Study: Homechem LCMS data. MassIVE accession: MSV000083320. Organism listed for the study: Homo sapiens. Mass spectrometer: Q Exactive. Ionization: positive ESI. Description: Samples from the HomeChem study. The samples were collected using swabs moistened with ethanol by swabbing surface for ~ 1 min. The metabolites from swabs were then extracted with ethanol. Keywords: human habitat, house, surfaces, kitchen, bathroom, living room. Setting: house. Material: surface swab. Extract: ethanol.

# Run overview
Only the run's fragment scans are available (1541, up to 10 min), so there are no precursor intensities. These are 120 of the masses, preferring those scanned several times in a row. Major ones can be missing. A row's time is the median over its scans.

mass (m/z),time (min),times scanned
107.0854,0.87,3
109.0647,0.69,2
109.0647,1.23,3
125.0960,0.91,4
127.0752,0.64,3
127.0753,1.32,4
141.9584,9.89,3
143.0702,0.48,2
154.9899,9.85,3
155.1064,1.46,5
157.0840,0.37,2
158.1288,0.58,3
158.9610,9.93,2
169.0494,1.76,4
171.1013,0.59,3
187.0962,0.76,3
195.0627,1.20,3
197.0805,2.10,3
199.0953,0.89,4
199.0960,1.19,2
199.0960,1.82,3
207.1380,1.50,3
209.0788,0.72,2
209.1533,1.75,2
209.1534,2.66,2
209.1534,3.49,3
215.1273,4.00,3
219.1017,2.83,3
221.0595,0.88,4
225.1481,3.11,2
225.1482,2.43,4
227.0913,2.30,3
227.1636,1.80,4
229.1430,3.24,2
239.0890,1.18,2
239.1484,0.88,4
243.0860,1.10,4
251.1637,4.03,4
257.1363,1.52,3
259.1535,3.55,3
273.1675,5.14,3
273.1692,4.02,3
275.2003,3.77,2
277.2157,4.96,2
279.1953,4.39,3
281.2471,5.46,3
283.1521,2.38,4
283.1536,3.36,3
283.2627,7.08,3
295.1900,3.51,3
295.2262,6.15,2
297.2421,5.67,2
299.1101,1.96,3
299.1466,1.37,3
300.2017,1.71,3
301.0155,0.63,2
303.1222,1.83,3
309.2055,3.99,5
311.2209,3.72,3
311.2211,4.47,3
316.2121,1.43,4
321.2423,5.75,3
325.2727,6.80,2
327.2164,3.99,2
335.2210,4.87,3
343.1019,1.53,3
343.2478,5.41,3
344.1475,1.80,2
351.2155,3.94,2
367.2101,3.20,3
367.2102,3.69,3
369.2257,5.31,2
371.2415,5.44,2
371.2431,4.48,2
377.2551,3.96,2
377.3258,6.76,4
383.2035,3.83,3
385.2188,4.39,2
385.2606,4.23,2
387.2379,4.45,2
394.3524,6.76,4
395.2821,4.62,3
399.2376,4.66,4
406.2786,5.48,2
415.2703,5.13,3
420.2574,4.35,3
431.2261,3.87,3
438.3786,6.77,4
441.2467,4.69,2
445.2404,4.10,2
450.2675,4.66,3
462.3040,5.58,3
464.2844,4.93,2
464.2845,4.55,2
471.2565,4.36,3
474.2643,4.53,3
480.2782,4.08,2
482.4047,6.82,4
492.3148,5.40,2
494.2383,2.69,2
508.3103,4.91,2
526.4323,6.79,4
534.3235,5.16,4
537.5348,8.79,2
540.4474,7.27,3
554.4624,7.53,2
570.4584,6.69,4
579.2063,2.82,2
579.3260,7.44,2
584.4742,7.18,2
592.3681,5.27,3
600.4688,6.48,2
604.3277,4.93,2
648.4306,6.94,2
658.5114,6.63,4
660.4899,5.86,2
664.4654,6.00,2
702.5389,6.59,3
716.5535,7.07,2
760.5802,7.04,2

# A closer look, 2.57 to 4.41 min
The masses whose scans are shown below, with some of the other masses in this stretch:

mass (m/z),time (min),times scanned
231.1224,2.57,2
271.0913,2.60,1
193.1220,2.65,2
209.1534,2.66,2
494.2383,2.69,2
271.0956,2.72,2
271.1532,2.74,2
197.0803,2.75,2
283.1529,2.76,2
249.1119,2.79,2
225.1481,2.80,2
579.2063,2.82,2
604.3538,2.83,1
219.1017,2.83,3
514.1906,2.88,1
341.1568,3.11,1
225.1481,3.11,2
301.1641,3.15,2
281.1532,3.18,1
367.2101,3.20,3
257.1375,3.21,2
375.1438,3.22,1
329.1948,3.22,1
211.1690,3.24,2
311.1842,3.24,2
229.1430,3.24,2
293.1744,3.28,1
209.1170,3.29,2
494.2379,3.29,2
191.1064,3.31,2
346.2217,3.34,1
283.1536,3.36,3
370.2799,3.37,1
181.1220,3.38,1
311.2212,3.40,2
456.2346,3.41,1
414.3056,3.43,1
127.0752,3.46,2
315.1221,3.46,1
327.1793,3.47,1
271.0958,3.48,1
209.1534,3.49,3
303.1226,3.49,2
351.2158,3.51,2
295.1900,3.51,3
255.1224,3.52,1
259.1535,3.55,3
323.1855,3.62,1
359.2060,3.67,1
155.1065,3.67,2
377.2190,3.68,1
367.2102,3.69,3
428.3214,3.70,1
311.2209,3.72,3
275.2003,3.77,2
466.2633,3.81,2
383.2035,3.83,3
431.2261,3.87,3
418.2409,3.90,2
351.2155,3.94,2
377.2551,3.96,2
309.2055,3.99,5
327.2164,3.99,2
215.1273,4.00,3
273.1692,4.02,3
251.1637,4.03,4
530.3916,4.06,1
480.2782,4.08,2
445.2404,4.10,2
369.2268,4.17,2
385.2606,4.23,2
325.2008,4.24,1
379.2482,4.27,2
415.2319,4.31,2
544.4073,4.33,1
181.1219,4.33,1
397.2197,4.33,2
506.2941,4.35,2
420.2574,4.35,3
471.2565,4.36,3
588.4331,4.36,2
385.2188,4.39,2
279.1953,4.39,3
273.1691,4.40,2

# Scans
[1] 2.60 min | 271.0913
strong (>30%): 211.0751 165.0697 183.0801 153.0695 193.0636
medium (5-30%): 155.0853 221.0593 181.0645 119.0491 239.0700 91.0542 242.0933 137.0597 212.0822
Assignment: Small ions: 155.0853 C12H11+, 91.0542 C7H7+. Often a marker: 91.0542 (benzyl or tropylium); isomers are possible.

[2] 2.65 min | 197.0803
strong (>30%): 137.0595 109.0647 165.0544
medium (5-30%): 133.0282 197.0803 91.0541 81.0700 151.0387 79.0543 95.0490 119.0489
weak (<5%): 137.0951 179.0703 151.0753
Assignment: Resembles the [M+H]+ spectrum of 1-(2-hydroxy-4,6-dimethoxyphenyl)-2-methoxyethan-1-one (COCC(=O)c1c(O)cc(OC)cc1OC, m/z 227.0914); the precursor differs by -CH2O. Formula C10H12O4, [M+H]+. The link is tentative.
Peak assignments:
- m/z 197.0803 C10H13O4+ precursor
- m/z 179.0703 C10H11O3+ (loss of H2O)
- m/z 165.0544 C9H9O3+ (loss of CH4O)
- m/z 151.0753 C9H11O2+ (loss of CH2O2)
- m/z 151.0387 C8H7O3+ (loss of C2H6O)
- m/z 137.0595 C8H9O2+ (loss of C2H4O2)
- m/z 133.0282 C8H5O2+
- m/z 109.0647 C7H9O+ (loss of C3H4O3)
- m/z 95.0490 C6H7O+ (loss of C4H6O3)
- m/z 91.0541 C7H7+ (loss of C3H6O4)
- m/z 81.0700 C6H9+ (loss of C4H4O4)
- m/z 79.0543 C6H7+ (loss of C4H6O4)

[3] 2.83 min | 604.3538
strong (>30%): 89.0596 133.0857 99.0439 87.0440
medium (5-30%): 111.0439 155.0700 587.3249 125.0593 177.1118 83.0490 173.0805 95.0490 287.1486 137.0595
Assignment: C26H54NO14+; most likely C26H50O14 as [M+NH4]+. No structure assigned.
Peak assignments:
- m/z 587.3249 C26H51O14+ (loss of NH3)
- m/z 287.1486 C14H23O6+
- m/z 177.1118 C8H17O4+
- m/z 173.0805 C8H13O4+
- m/z 155.0700 C8H11O3+
- m/z 137.0595 C8H9O2+
- m/z 133.0857 C6H13O3+
- m/z 125.0593 C7H9O2+
- m/z 111.0439 C6H7O2+
- m/z 99.0439 C5H7O2+
- m/z 95.0490 C6H7O+
- m/z 89.0596 C4H9O2+
- m/z 87.0440 C4H7O2+
- m/z 83.0490 C5H7O+

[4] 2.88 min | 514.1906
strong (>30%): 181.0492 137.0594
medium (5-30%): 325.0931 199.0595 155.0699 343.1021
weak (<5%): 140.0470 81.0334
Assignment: [M+NH4]+ of C23H28O12; a weak lead is COc1cc(CO)ccc1OC1OC(COC(=O)c2cc(OC)c(O)c(OC)c2)C(O)C(O)C1O or something close to it.
Peak assignments:
- m/z 343.1021 C15H19O9+ (loss of C8H13NO3)
- m/z 199.0595 C9H11O5+
- m/z 181.0492 C9H9O4+
- m/z 155.0699 C8H11O3+
- m/z 137.0594 C8H9O2+

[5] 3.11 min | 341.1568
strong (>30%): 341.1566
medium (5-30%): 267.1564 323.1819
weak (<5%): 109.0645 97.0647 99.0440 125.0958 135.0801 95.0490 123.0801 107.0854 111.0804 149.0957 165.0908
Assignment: C15H26NaO7+; most likely C15H26O7 as [M+Na]+. No structure assigned. Another ion of the same compound would help confirm this.
Peak assignments:
- m/z 341.1566 C15H26NaO7+ precursor
- m/z 267.1564 C13H24NaO4+ (loss of C2H2O3)
- m/z 165.0908 C10H13O2+
- m/z 149.0957 C10H13O+
- m/z 111.0804 C7H11O+
- m/z 109.0645 C7H9O+
- m/z 107.0854 C8H11+
- m/z 99.0440 C5H7O2+
- m/z 97.0647 C6H9O+
- m/z 95.0490 C6H7O+

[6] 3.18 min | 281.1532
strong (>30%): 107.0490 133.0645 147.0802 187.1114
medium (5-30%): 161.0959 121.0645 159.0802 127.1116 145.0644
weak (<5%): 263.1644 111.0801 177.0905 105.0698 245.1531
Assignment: The ion is C19H21O2+.
Peak assignments:
- m/z 187.1114 C13H15O+ (loss of C6H6O)
- m/z 177.0905 C11H13O2+ (loss of C8H8)
- m/z 161.0959 C11H13O+ (loss of C8H8O)
- m/z 159.0802 C11H11O+ (loss of C8H10O)
- m/z 147.0802 C10H11O+ (loss of C9H10O)
- m/z 145.0644 C10H9O+ (loss of C9H12O)
- m/z 133.0645 C9H9O+ (loss of C10H12O)
- m/z 127.1116 C8H15O+ (loss of C11H6O)
- m/z 121.0645 C8H9O+ (loss of C11H12O)
- m/z 111.0801 C7H11O+ (loss of C12H10O)
- m/z 107.0490 C7H7O+ (loss of C12H14O)
- m/z 105.0698 C8H9+ (loss of C11H12O2)

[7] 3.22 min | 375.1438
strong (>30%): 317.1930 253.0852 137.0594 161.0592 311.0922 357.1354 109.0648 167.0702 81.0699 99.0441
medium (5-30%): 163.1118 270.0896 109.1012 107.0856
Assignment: C20H23O7+; most likely C20H22O7 as [M+H]+. No structure assigned.
Peak assignments:
- m/z 311.0922 C18H15O5+
- m/z 253.0852 C16H13O3+ (loss of C4H10O4)
- m/z 167.0702 C9H11O3+
- m/z 163.1118 C11H15O+
- m/z 161.0592 C10H9O2+
- m/z 137.0594 C8H9O2+
- m/z 109.1012 C8H13+
- m/z 109.0648 C7H9O+
- m/z 107.0856 C8H11+
- m/z 99.0441 C5H7O2+
- m/z 81.0699 C6H9+

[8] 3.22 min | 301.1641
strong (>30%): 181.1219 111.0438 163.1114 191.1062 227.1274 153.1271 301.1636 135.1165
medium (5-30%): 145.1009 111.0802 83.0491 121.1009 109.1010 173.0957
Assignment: Best ion formula, uncertain: C15H25O6+.
Peak assignments:
- m/z 301.1636 C15H25O6+ precursor
- m/z 227.1274 C12H19O4+ (loss of C3H6O2)
- m/z 191.1062 C12H15O2+
- m/z 181.1219 C11H17O2+ (loss of C4H8O4)
- m/z 173.0957 C12H13O+
- m/z 163.1114 C11H15O+ (loss of C4H10O5)
- m/z 153.1271 C10H17O+ (loss of C5H8O5)
- m/z 145.1009 C11H13+
- m/z 135.1165 C10H15+ (loss of C5H10O6)
- m/z 121.1009 C9H13+ (loss of C6H12O6)
- m/z 111.0802 C7H11O+ (loss of C8H14O5)
- m/z 111.0438 C6H7O2+ (loss of C9H18O4)
- m/z 109.1010 C8H13+ (loss of C7H12O6)
- m/z 83.0491 C5H7O+

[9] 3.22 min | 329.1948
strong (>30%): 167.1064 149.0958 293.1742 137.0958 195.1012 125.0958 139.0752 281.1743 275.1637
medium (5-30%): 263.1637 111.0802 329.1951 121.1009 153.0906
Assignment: The ion is C17H29O6+.
Peak assignments:
- m/z 329.1951 C17H29O6+ precursor
- m/z 293.1742 C17H25O4+ (loss of 2 H2O)
- m/z 281.1743 C16H25O4+ (loss of CH4O2)
- m/z 275.1637 C17H23O3+ (loss of 3 H2O)
- m/z 263.1637 C16H23O3+
- m/z 195.1012 C11H15O3+ (loss of C6H14O3)
- m/z 167.1064 C10H15O2+ (loss of C7H14O4)
- m/z 153.0906 C9H13O2+ (loss of C8H16O4)
- m/z 149.0958 C10H13O+ (loss of C7H16O5)
- m/z 139.0752 C8H11O2+ (loss of C9H18O4)
- m/z 137.0958 C9H13O+ (loss of C8H16O5)
- m/z 121.1009 C9H13+
- m/z 111.0802 C7H11O+

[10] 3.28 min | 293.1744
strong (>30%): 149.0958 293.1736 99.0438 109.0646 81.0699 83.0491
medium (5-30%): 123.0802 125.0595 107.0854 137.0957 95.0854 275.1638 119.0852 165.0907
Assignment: The ion is C17H25O4+.
Peak assignments:
- m/z 293.1736 C17H25O4+ precursor
- m/z 275.1638 C17H23O3+ (loss of H2O)
- m/z 165.0907 C10H13O2+ (loss of C7H12O2)
- m/z 149.0958 C10H13O+ (loss of C7H12O3)
- m/z 137.0957 C9H13O+ (loss of C8H12O3)
- m/z 125.0595 C7H9O2+ (loss of C10H16O2)
- m/z 119.0852 C9H11+ (loss of C8H14O4)
- m/z 109.0646 C7H9O+ (loss of C10H16O3)
- m/z 107.0854 C8H11+ (loss of C9H14O4)
- m/z 99.0438 C5H7O2+ (loss of C12H18O2)
- m/z 95.0854 C7H11+ (loss of C10H14O4)
- m/z 83.0491 C5H7O+
- m/z 81.0699 C6H9+

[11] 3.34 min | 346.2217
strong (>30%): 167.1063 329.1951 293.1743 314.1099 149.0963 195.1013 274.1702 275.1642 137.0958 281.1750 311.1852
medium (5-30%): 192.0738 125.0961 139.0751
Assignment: C17H32NO6+; most likely C17H28O6 as [M+NH4]+. No structure assigned.
Peak assignments:
- m/z 329.1951 C17H29O6+ (loss of NH3)
- m/z 311.1852 C17H27O5+ (loss of H2O + NH3)
- m/z 293.1743 C17H25O4+ (loss of 2 H2O + NH3)
- m/z 281.1750 C16H25O4+
- m/z 275.1642 C17H23O3+
- m/z 167.1063 C10H15O2+ (loss of C7H17NO4)
- m/z 149.0963 C10H13O+
- m/z 139.0751 C8H11O2+
- m/z 137.0958 C9H13O+

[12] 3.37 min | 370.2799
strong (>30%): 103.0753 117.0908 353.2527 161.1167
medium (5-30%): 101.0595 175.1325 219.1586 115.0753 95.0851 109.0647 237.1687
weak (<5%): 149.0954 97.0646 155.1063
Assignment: C17H40NO7+; most likely C17H36O7 as [M+NH4]+. No structure assigned. Class: Organooxygen compounds.
Ranked candidates for C17H36O7 [M+NH4]+:
- CC(O)COC(C)COC(C)COC(C)COC(C)COCCO (in silico): 7%
- OCCCOCCCOCCCOCCCOCCOCCCO (in silico): 3%
- none of these: 90%
Peak assignments:
- m/z 353.2527 C17H37O7+ (loss of NH3)
- m/z 237.1687 C11H25O5+ (loss of C6H15NO2)
- m/z 175.1325 C9H19O3+
- m/z 161.1167 C8H17O3+
- m/z 155.1063 C9H15O2+
- m/z 149.0954 C10H13O+
- m/z 117.0908 C6H13O2+
- m/z 115.0753 C6H11O2+
- m/z 109.0647 C7H9O+
- m/z 103.0753 C5H11O2+
- m/z 101.0595 C5H9O2+
- m/z 97.0646 C6H9O+
- m/z 95.0851 C7H11+

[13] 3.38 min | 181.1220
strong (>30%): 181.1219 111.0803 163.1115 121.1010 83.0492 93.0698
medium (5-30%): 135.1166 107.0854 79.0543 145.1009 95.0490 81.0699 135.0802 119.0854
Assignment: The ion is C11H17O2+.
Peak assignments:
- m/z 181.1219 C11H17O2+ precursor
- m/z 163.1115 C11H15O+ (loss of H2O)
- m/z 145.1009 C11H13+ (loss of 2 H2O)
- m/z 135.1166 C10H15+ (loss of CH2O2)
- m/z 121.1010 C9H13+ (loss of C2H4O2)
- m/z 119.0854 C9H11+ (loss of C2H6O2)
- m/z 111.0803 C7H11O+ (loss of C4H6O)
- m/z 107.0854 C8H11+ (loss of C3H6O2)
- m/z 95.0490 C6H7O+ (loss of C5H10O)
- m/z 93.0698 C7H9+ (loss of C4H8O2)
- m/z 83.0492 C5H7O+ (loss of C6H10O)
- m/z 81.0699 C6H9+ (loss of C5H8O2)
- m/z 79.0543 C6H7+ (loss of C5H10O2)

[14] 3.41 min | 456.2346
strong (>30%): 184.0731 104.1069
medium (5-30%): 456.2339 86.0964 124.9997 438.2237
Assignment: C19H39NO9P+; most likely C19H38NO9P as [M+H]+. No structure assigned.
Ranked candidates for C19H38NO9P [M+H]+:
- CCOC(=O)CCCCCCCC(=O)OCC(O)COP(=O)([O-])OCC[N+](C)(C)C (in silico): 13%
- none of these: 87%
Peak assignments:
- m/z 456.2339 C19H39NO9P+ precursor
- m/z 438.2237 C19H37NO8P+ (loss of H2O)
- m/z 184.0731 C5H15NO4P+
- m/z 124.9997 C2H6O4P+
- m/z 104.1069 C5H14NO+
- m/z 86.0964 C5H12N+

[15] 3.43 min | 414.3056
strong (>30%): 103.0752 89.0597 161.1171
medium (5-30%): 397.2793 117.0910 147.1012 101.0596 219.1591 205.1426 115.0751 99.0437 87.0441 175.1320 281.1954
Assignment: C19H44NO8+; most likely C19H40O8 as [M+NH4]+. No structure assigned.
Peak assignments:
- m/z 397.2793 C19H41O8+ (loss of NH3)
- m/z 281.1954 C13H29O6+ (loss of C6H15NO2)
- m/z 219.1591 C11H23O4+
- m/z 205.1426 C10H21O4+
- m/z 175.1320 C9H19O3+
- m/z 161.1171 C8H17O3+
- m/z 147.1012 C7H15O3+
- m/z 117.0910 C6H13O2+
- m/z 115.0751 C6H11O2+
- m/z 103.0752 C5H11O2+
- m/z 101.0596 C5H9O2+
- m/z 99.0437 C5H7O2+
- m/z 89.0597 C4H9O2+
- m/z 87.0441 C4H7O2+

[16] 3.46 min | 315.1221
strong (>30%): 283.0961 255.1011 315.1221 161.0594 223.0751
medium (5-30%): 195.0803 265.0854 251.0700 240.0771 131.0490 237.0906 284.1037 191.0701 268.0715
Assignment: The ion is C18H19O5+.
Peak assignments:
- m/z 315.1221 C18H19O5+ precursor
- m/z 284.1037 C17H16O4+•
- m/z 283.0961 C17H15O4+ (loss of CH4O)
- m/z 265.0854 C17H13O3+
- m/z 255.1011 C16H15O3+ (loss of C2H4O2)
- m/z 251.0700 C16H11O3+
- m/z 240.0771 C15H12O3+•
- m/z 237.0906 C16H13O2+ (loss of C2H6O3)
- m/z 223.0751 C15H11O2+ (loss of C3H8O3)
- m/z 195.0803 C14H11O+ (loss of C4H8O4)
- m/z 191.0701 C11H11O3+ (loss of C7H8O2)
- m/z 161.0594 C10H9O2+ (loss of C8H10O3)
- m/z 131.0490 C9H7O+ (loss of C9H12O4)

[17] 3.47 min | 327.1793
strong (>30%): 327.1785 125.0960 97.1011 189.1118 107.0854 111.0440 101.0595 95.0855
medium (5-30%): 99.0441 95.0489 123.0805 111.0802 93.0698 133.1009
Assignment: The ion is C17H27O6+.
Peak assignments:
- m/z 327.1785 C17H27O6+ precursor
- m/z 189.1118 C9H17O4+ (loss of C8H10O2)
- m/z 133.1009 C10H13+ (loss of C7H14O6)
- m/z 111.0802 C7H11O+
- m/z 111.0440 C6H7O2+
- m/z 107.0854 C8H11+
- m/z 101.0595 C5H9O2+
- m/z 99.0441 C5H7O2+
- m/z 97.1011 C7H13+
- m/z 95.0855 C7H11+
- m/z 95.0489 C6H7O+
- m/z 93.0698 C7H9+

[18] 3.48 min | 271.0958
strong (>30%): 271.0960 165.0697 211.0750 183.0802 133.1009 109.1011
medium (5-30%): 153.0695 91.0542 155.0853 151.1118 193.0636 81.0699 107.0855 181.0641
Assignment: The ion is C16H15O4+. Class: Stilbenes.
Peak assignments:
- m/z 271.0960 C16H15O4+ precursor
- m/z 211.0750 C14H11O2+ (loss of C2H4O2)
- m/z 193.0636 C14H9O+ (loss of C2H6O3)
- m/z 183.0802 C13H11O+ (loss of C3H4O3)
- m/z 181.0641 C13H9O+ (loss of C3H6O3)
- m/z 165.0697 C13H9+ (loss of C3H6O4)
- m/z 155.0853 C12H11+ (loss of C4H4O4)
- m/z 153.0695 C12H9+ (loss of C4H6O4)
- m/z 107.0855 C8H11+ (loss of C8H4O4)
- m/z 91.0542 C7H7+ (loss of C9H8O4)
- m/z 81.0699 C6H9+ (loss of C10H6O4)

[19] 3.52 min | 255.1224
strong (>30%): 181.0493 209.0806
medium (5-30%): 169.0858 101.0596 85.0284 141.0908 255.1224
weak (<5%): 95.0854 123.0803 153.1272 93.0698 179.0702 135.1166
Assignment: C13H19O5+; most likely C13H18O5 as [M+H]+. No structure assigned.
Peak assignments:
- m/z 255.1224 C13H19O5+ precursor
- m/z 209.0806 C11H13O4+ (loss of C2H6O)
- m/z 181.0493 C9H9O4+ (loss of C4H10O)
- m/z 169.0858 C9H13O3+ (loss of C4H6O2)
- m/z 141.0908 C8H13O2+ (loss of C5H6O3)
- m/z 101.0596 C5H9O2+ (loss of C8H10O3)
- m/z 95.0854 C7H11+ (loss of C6H8O5)
- m/z 85.0284 C4H5O2+ (loss of C9H14O3)

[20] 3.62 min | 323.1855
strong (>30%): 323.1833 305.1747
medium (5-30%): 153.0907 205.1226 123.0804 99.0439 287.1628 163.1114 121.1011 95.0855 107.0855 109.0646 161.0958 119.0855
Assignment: The ion is C18H27O5+.
Peak assignments:
- m/z 323.1833 C18H27O5+ precursor
- m/z 305.1747 C18H25O4+ (loss of H2O)
- m/z 287.1628 C18H23O3+ (loss of 2 H2O)
- m/z 205.1226 C13H17O2+ (loss of C5H10O3)
- m/z 163.1114 C11H15O+ (loss of C7H12O4)
- m/z 161.0958 C11H13O+ (loss of C7H14O4)
- m/z 153.0907 C9H13O2+ (loss of C9H14O3)
- m/z 121.1011 C9H13+
- m/z 119.0855 C9H11+
- m/z 109.0646 C7H9O+
- m/z 107.0855 C8H11+
- m/z 99.0439 C5H7O2+
- m/z 95.0855 C7H11+

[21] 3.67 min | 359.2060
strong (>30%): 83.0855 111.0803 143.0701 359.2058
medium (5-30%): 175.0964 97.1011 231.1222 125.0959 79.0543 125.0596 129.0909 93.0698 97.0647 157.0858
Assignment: The ion is C18H31O7+.
Peak assignments:
- m/z 359.2058 C18H31O7+ precursor
- m/z 231.1222 C11H19O5+ (loss of C7H12O2)
- m/z 175.0964 C8H15O4+ (loss of C10H16O3)
- m/z 157.0858 C8H13O3+
- m/z 143.0701 C7H11O3+
- m/z 129.0909 C7H13O2+
- m/z 125.0596 C7H9O2+
- m/z 111.0803 C7H11O+
- m/z 97.1011 C7H13+
- m/z 97.0647 C6H9O+
- m/z 93.0698 C7H9+
- m/z 83.0855 C6H11+
- m/z 79.0543 C6H7+

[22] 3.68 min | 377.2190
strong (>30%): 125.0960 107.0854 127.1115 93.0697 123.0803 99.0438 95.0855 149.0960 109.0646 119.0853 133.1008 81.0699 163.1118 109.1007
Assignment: Ranked ion formulas (unconfirmed): C17H34N2O5P+, score 0.15. Small ions: 163.1118 C11H15O+, 149.0960 C10H13O+, 133.1008 C10H13+, 127.1115 C8H15O+, 119.0853 C9H11+, 109.1007 C8H13+, 109.0646 C7H9O+, 107.0854 C8H11+, 99.0438 C5H7O2+, 95.0855 C7H11+, 93.0697 C7H9+, 81.0699 C6H9+.

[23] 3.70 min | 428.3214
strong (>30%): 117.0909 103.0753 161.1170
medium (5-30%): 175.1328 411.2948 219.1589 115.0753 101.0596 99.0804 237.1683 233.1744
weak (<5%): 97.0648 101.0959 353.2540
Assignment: C20H46NO8+; most likely C20H42O8 as [M+NH4]+. No structure assigned. Class: Glycerolipids.
Peak assignments:
- m/z 411.2948 C20H43O8+ (loss of NH3)
- m/z 353.2540 C17H37O7+ (loss of C3H9NO)
- m/z 237.1683 C11H25O5+ (loss of C9H21NO3)
- m/z 233.1744 C12H25O4+
- m/z 219.1589 C11H23O4+
- m/z 175.1328 C9H19O3+
- m/z 161.1170 C8H17O3+
- m/z 117.0909 C6H13O2+
- m/z 115.0753 C6H11O2+
- m/z 103.0753 C5H11O2+
- m/z 101.0959 C6H13O+
- m/z 101.0596 C5H9O2+
- m/z 99.0804 C6H11O+
- m/z 97.0648 C6H9O+

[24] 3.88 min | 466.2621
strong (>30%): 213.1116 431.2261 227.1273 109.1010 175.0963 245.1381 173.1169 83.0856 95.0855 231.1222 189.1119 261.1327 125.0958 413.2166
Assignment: Best ion formula, uncertain: C21H40NO10+.
Peak assignments:
- m/z 431.2261 C21H35O9+ (loss of H2O + NH3)
- m/z 413.2166 C21H33O8+ (loss of 2 H2O + NH3)
- m/z 261.1327 C12H21O6+
- m/z 245.1381 C12H21O5+
- m/z 231.1222 C11H19O5+
- m/z 227.1273 C12H19O4+
- m/z 213.1116 C11H17O4+
- m/z 189.1119 C9H17O4+
- m/z 175.0963 C8H15O4+
- m/z 173.1169 C9H17O3+
- m/z 109.1010 C8H13+
- m/z 95.0855 C7H11+
- m/z 83.0856 C6H11+

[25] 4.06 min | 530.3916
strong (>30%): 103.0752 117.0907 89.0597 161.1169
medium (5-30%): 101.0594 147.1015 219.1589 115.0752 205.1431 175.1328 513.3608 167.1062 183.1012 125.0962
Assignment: C25H56NO10+; most likely C25H52O10 as [M+NH4]+. No structure assigned. A better scan would help confirm this.
Peak assignments:
- m/z 513.3608 C25H53O10+ (loss of NH3)
- m/z 219.1589 C11H23O4+
- m/z 205.1431 C10H21O4+
- m/z 183.1012 C10H15O3+
- m/z 175.1328 C9H19O3+
- m/z 167.1062 C10H15O2+
- m/z 161.1169 C8H17O3+
- m/z 147.1015 C7H15O3+
- m/z 117.0907 C6H13O2+
- m/z 115.0752 C6H11O2+
- m/z 103.0752 C5H11O2+
- m/z 101.0594 C5H9O2+
- m/z 89.0597 C4H9O2+

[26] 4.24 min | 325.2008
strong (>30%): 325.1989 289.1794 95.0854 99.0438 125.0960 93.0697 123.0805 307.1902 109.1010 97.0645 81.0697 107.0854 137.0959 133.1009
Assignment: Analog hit: FA 18:3;O2 | [M+H-H2O]+ | delta +31.9898 | +O2. That gives C18H29O5+. The link is tentative.
Peak assignments:
- m/z 325.1989 C18H29O5+ precursor
- m/z 307.1902 C18H27O4+ (loss of H2O)
- m/z 137.0959 C9H13O+ (loss of C9H16O4)
- m/z 133.1009 C10H13+ (loss of C8H16O5)
- m/z 109.1010 C8H13+
- m/z 107.0854 C8H11+
- m/z 99.0438 C5H7O2+
- m/z 97.0645 C6H9O+
- m/z 95.0854 C7H11+
- m/z 93.0697 C7H9+
- m/z 81.0697 C6H9+

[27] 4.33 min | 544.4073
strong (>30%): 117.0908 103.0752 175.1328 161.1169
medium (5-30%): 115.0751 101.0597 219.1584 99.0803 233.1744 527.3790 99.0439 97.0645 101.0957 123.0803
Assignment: C26H58NO10+; most likely C26H54O10 as [M+NH4]+. No structure assigned.
Ranked candidates for C26H54O10 [M+NH4]+:
- CC(O)COC(C)COC(C)COC(C)COC(C)COC(C)COC(C)COC(C)COCCO (in silico): 15%
- CCOCC(O)COC(C)COC(C)COC(C)COC(C)COC(C)COC(C)COC(C)CO: 5%
- CC(CO)OCC(C)OCC(C)OCC(C)OCC(C)OCC(C)OCC(C)OCC(C)OCCO (in silico): 5%
- none of these: 75%
Peak assignments:
- m/z 527.3790 C26H55O10+ (loss of NH3)
- m/z 233.1744 C12H25O4+
- m/z 219.1584 C11H23O4+
- m/z 175.1328 C9H19O3+
- m/z 161.1169 C8H17O3+
- m/z 117.0908 C6H13O2+
- m/z 115.0751 C6H11O2+
- m/z 103.0752 C5H11O2+
- m/z 101.0957 C6H13O+
- m/z 101.0597 C5H9O2+
- m/z 99.0803 C6H11O+
- m/z 99.0439 C5H7O2+
- m/z 97.0645 C6H9O+

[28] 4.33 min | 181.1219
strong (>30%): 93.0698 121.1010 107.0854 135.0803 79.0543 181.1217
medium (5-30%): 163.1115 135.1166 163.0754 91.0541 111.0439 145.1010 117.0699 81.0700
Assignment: The ion is C11H17O2+. A better scan would help confirm this.
Peak assignments:
- m/z 181.1217 C11H17O2+ precursor
- m/z 163.1115 C11H15O+ (loss of H2O)
- m/z 145.1010 C11H13+ (loss of 2 H2O)
- m/z 135.1166 C10H15+ (loss of CH2O2)
- m/z 121.1010 C9H13+ (loss of C2H4O2)
- m/z 117.0699 C9H9+
- m/z 111.0439 C6H7O2+ (loss of C5H10)
- m/z 107.0854 C8H11+ (loss of C3H6O2)
- m/z 93.0698 C7H9+ (loss of C4H8O2)
- m/z 91.0541 C7H7+ (loss of C4H10O2)
- m/z 81.0700 C6H9+ (loss of C5H8O2)
- m/z 79.0543 C6H7+ (loss of C5H10O2)

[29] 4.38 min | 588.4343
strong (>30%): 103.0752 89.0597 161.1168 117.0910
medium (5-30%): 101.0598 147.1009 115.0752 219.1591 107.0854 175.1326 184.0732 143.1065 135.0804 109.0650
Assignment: C28H62NO11+; most likely C28H58O11 as [M+NH4]+. No structure assigned.
Peak assignments:
- m/z 219.1591 C11H23O4+
- m/z 175.1326 C9H19O3+
- m/z 161.1168 C8H17O3+
- m/z 147.1009 C7H15O3+
- m/z 143.1065 C8H15O2+
- m/z 117.0910 C6H13O2+
- m/z 115.0752 C6H11O2+
- m/z 109.0650 C7H9O+
- m/z 107.0854 C8H11+
- m/z 103.0752 C5H11O2+
- m/z 101.0598 C5H9O2+
- m/z 89.0597 C4H9O2+

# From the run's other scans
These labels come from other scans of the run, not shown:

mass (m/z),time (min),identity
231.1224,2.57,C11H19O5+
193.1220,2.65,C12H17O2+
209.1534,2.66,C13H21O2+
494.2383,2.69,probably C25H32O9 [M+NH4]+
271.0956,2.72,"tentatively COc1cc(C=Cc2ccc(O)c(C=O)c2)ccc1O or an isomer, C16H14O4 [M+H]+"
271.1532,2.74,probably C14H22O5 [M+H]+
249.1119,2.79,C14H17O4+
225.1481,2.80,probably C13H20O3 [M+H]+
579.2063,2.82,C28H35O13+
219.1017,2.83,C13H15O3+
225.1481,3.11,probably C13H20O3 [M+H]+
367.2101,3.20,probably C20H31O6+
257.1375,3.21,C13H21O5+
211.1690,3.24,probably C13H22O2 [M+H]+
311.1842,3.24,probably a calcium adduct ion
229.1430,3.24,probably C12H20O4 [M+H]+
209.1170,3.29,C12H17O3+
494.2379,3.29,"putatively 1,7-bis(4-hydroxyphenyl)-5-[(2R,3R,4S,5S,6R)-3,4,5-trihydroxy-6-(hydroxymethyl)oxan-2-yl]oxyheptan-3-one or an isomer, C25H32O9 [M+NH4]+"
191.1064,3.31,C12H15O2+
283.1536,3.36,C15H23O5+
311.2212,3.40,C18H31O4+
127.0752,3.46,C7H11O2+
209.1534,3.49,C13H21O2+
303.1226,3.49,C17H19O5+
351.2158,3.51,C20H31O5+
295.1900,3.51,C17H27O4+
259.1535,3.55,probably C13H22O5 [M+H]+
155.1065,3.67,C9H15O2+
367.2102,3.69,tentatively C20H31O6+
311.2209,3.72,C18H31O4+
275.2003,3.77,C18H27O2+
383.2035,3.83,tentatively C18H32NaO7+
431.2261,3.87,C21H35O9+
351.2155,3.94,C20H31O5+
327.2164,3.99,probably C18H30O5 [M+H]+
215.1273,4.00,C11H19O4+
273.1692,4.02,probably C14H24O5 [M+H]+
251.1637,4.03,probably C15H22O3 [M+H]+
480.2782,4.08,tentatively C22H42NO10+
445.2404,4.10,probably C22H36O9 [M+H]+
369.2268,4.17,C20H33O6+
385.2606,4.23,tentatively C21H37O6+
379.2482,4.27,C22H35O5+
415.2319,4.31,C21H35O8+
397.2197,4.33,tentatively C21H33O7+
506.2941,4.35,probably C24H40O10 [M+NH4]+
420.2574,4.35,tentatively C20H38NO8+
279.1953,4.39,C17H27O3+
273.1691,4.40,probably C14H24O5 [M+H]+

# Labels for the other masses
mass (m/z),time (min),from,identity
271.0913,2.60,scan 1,unlabelled
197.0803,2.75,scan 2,probably C10H12O4 [M+H]+
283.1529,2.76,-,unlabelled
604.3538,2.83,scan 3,probably C26H50O14 [M+NH4]+
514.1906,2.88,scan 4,"tentatively COc1cc(CO)ccc1OC1OC(COC(=O)c2cc(OC)c(O)c(OC)c2)C(O)C(O)C1O or an isomer, C23H28O12 [M+NH4]+"
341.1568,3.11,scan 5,probably C15H26O7 [M+Na]+
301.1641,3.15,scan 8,tentatively C15H25O6+
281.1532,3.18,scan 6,C19H21O2+
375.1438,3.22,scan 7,probably C20H22O7 [M+H]+
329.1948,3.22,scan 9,C17H29O6+
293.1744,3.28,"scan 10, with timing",probably [M+H-2H2O]+ of the molecule that gives 346.2217 (C17H28O6)
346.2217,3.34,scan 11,probably C17H28O6 [M+NH4]+
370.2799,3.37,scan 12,probably C17H36O7 [M+NH4]+
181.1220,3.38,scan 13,C11H17O2+
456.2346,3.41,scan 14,probably C19H38NO9P [M+H]+
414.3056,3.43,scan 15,probably C19H40O8 [M+NH4]+
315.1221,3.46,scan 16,C18H19O5+
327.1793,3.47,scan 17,C17H27O6+
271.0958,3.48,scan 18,C16H15O4+
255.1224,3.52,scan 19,probably C13H18O5 [M+H]+
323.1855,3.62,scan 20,C18H27O5+
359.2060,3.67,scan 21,C18H31O7+
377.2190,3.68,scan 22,unlabelled
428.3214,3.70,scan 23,probably C20H42O8 [M+NH4]+
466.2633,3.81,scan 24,tentatively C21H40NO10+
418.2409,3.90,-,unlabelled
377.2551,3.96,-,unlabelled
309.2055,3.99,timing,probably [M+H-H2O]+ of the molecule that gives 327.2164 (C18H30O5)
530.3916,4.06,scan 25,probably C25H52O10 [M+NH4]+
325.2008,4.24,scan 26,C18H29O5+
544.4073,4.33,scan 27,probably C26H54O10 [M+NH4]+
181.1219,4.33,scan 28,probably C11H17O2+
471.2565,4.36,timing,probably [M+H-H2O]+ of the molecule that gives 506.2941 (C24H40O10)
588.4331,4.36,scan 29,probably C28H58O11 [M+NH4]+
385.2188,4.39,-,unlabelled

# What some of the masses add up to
- At 3.34 min, 2 masses probably come from one molecule, C17H28O6: 346.2217 [M+NH4]+ and 293.1744 [M+H-2H2O]+.
- At 3.99 min, 2 masses probably come from one molecule, C18H30O5: 327.2164 [M+H]+ and 309.2055 [M+H-H2O]+.
- At 4.35 min, 2 masses probably come from one molecule, C24H40O10: 506.2941 [M+NH4]+ and 471.2565 [M+H-H2O]+.